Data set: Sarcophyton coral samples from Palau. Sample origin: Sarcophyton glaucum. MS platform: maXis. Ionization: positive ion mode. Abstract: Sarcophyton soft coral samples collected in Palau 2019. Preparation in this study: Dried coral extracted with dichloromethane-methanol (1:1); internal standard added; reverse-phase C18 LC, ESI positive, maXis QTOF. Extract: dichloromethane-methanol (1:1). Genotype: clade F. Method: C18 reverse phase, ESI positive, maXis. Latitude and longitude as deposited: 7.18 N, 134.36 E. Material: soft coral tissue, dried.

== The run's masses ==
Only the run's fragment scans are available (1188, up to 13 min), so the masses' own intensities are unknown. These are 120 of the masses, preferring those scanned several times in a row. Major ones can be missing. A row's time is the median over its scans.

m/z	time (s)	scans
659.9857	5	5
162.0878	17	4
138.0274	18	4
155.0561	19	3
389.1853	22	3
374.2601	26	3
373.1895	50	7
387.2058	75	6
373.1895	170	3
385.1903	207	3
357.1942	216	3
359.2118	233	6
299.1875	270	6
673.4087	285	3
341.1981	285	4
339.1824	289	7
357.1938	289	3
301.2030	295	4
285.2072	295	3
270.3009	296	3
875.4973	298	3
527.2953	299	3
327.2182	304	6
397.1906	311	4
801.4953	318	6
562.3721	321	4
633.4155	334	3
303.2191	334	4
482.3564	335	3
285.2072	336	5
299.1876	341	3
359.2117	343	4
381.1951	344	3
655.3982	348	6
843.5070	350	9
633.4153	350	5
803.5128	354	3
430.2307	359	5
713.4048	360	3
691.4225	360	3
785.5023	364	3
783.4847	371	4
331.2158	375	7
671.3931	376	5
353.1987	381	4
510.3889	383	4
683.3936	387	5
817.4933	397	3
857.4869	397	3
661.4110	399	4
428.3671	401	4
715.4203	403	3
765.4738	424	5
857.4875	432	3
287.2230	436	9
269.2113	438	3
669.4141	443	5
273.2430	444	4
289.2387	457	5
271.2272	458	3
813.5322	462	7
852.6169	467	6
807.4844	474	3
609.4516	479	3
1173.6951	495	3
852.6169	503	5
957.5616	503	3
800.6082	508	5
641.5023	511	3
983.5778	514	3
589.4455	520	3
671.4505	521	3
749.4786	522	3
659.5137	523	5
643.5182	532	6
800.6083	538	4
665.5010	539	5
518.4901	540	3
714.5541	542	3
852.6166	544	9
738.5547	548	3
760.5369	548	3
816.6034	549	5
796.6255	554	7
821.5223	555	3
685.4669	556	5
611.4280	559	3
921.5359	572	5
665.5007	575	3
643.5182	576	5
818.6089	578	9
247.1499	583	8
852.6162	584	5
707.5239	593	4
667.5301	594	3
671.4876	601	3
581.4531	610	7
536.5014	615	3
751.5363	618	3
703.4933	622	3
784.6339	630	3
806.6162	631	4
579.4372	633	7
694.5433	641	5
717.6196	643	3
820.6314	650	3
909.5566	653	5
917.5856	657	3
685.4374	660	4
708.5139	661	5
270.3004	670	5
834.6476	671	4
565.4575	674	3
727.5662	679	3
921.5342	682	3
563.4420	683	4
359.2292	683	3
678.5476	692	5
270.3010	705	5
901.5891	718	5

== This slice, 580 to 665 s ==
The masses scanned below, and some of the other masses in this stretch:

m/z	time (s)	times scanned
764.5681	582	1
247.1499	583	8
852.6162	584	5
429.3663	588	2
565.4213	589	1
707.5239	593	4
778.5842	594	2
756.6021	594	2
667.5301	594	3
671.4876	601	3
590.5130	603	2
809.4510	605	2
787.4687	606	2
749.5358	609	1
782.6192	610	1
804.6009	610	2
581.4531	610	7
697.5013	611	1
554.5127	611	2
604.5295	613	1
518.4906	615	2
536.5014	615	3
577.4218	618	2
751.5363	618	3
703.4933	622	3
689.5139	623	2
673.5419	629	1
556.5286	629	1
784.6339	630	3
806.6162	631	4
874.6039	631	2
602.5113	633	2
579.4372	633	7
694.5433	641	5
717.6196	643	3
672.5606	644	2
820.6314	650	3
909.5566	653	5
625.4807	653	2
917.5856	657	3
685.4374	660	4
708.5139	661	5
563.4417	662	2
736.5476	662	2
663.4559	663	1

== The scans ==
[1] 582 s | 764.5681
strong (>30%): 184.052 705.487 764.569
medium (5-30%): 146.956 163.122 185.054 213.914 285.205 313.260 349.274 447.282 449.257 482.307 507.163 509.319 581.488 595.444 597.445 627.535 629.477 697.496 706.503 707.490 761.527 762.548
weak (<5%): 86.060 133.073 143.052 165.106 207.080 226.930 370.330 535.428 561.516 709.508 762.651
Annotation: Probably HexCer 36:2;O3, C42H79NO9, as [M+Na]+. This ion alone may not settle the call.
Peak assignments: 764.569 C42H79NNaO9+ precursor | 581.488 C37H66NaO3+ | 482.307 C24H45NNaO7+ | 349.274 C22H37O3+ | 207.080 C15H11O+ | 184.052 C12H8O2+• | 86.060 C4H8NO+

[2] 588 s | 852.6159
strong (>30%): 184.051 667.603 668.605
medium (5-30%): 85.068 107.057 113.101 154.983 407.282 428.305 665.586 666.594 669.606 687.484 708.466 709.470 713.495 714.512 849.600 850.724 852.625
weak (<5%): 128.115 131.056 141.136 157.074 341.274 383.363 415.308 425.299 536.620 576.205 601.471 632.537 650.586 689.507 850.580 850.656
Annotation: Best ion formula, uncertain: C48H87NO9P+.
Peak assignments: 709.470 C39H68NO8P+• | 689.507 C45H70O3P+ | 667.603 C45H79O3+ | 666.594 C41H81NO3P+ | 632.537 C36H75NO5P+ | 184.051 C12H8O2+•

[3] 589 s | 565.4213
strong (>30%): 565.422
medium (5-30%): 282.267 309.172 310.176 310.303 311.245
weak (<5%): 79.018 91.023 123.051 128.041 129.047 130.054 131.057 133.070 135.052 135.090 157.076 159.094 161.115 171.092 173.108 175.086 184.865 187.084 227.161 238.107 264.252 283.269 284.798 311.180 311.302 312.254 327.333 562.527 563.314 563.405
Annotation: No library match. No formula scored well. By mass alone: 173.108 C11H13N2+, 171.092 C11H11N2+, 157.076 C10H9N2+, 79.018 C5H3O+.

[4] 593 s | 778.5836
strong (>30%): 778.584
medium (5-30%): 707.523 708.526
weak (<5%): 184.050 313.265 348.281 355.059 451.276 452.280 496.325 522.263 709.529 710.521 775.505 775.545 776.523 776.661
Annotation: Best ion formula, uncertain: C43H81NNaO9+. This ion alone may not settle the call.
Peak assignments: 778.584 C43H81NNaO9+ precursor | 496.325 C25H47NNaO7+

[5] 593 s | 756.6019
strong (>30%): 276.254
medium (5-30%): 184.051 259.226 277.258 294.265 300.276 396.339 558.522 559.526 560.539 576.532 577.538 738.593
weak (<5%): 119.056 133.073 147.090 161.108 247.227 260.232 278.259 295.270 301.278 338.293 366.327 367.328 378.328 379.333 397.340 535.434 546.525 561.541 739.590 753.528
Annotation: Best ion formula, uncertain: C43H82NO9+. A better scan would help confirm this.
Peak assignments: 560.539 C37H70NO2+ | 546.525 C36H68NO2+ | 396.339 C28H44O+• | 276.254 C15H34NO3+ | 259.226 C15H31O3+ | 247.227 C14H31O3+

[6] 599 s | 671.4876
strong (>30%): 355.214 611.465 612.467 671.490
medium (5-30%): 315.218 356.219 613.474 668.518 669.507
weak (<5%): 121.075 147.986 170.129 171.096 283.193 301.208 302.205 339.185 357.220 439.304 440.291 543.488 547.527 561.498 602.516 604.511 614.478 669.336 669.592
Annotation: Best ion formula, uncertain: C39H68NaO7+.

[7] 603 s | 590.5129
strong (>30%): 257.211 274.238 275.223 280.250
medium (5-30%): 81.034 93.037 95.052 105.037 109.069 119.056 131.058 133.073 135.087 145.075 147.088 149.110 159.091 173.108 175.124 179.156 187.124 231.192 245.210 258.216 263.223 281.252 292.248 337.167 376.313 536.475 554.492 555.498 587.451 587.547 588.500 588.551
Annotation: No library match. No formula scored well. By mass alone: 173.108 C11H13N2+, 159.091 C10H11N2+, 81.034 C5H5O+.

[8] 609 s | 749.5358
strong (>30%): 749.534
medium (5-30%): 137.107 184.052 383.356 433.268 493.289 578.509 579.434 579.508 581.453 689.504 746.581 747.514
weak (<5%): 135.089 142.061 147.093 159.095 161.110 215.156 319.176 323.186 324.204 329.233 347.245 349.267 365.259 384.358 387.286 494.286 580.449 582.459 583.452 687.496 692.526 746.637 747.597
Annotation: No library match. No formula scored well. By mass alone: 142.061 C5H8N3O2+, 137.107 C8H13N2+.

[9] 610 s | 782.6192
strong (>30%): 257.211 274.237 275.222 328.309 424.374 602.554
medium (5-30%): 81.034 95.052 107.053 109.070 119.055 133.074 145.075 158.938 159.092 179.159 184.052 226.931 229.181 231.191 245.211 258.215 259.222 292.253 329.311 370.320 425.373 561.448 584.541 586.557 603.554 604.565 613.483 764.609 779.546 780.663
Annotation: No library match. No formula scored well. Neutral losses: H2O to 764.609, C6H12O6 to 602.554. By mass alone: 159.092 C10H11N2+, 81.034 C5H5O+.

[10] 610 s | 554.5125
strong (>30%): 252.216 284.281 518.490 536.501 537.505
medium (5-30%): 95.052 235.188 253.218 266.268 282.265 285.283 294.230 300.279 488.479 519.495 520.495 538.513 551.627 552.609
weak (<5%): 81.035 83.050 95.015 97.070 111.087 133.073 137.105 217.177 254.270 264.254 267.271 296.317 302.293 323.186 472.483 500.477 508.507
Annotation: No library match. No formula scored well. Neutral losses: H2O to 536.501, 2 H2O to 518.490.

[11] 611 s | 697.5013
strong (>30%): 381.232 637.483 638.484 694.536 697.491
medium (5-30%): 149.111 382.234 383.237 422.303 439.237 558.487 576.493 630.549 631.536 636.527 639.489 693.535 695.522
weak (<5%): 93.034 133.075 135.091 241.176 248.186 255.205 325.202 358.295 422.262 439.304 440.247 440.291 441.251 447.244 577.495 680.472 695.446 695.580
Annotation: Best ion formula, uncertain: C41H70NaO7+.

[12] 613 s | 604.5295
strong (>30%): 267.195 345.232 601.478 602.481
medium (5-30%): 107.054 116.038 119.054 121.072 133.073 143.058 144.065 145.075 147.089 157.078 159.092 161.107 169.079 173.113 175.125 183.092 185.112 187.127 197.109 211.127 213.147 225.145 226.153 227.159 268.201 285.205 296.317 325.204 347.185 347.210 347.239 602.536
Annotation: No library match. No formula scored well. By mass alone: 161.107 C10H13N2+, 159.092 C10H11N2+, 144.065 C6H10NO3+.

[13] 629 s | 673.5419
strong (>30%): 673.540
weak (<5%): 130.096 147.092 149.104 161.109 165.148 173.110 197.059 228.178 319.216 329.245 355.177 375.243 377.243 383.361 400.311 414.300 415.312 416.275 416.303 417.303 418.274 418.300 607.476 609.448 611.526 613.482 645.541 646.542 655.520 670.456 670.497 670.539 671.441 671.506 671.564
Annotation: Best ion formula, uncertain: C42H73O6+. A better scan would help confirm this.

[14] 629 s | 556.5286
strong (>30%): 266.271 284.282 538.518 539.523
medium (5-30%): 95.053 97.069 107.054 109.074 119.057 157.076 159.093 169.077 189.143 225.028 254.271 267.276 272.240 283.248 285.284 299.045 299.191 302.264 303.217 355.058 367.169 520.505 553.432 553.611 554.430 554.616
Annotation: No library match. No formula scored well. Neutral losses: H2O to 538.518, 2 H2O to 520.505. By mass alone: 169.077 C11H9N2+, 157.076 C10H9N2+.

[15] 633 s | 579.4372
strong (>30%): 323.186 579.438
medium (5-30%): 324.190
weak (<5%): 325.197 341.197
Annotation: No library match. Ranked ion formulas (unconfirmed): C33H59N2O6+ 0.14.

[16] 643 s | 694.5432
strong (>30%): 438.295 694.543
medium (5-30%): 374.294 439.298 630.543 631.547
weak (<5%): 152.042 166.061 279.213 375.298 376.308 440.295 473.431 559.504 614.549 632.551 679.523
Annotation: Reads as inorganic or metal-containing ion. A better scan would help confirm this.

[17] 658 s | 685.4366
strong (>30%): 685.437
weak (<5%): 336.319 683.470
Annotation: The ion is C42H63NaO4P+. This ion alone may not settle the call.

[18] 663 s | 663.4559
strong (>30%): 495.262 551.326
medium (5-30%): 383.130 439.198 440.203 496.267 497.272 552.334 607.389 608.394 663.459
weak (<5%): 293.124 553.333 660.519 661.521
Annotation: The ion is C42H64O4P+. A better scan would help confirm this.

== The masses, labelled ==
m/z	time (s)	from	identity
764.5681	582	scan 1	likely HexCer 36:2;O3, C42H79NO9 [M+Na]+
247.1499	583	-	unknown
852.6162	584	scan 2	tentatively C48H87NO9P+
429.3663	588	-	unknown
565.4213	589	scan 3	unknown
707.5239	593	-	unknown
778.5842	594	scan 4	tentatively C43H81NNaO9+
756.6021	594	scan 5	tentatively C43H82NO9+
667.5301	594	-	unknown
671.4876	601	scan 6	tentatively C39H68NaO7+
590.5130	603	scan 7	unknown
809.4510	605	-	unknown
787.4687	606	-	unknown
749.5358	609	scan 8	unknown
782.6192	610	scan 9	unknown
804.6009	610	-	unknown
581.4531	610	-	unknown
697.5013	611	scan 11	tentatively C41H70NaO7+
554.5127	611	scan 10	unknown
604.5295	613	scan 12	unknown
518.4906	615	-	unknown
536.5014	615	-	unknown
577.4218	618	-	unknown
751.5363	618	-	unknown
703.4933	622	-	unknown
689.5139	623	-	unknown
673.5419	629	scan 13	tentatively C42H73O6+
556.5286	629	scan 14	unknown
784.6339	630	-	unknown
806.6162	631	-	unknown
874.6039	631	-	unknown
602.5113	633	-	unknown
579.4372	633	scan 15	unknown
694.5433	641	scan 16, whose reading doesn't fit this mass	unknown
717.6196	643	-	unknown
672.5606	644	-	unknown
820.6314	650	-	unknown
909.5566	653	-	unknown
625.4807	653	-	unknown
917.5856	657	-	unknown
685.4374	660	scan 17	probably C42H63NaO4P+
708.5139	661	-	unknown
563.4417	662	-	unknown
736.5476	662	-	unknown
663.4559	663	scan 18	probably C42H64O4P+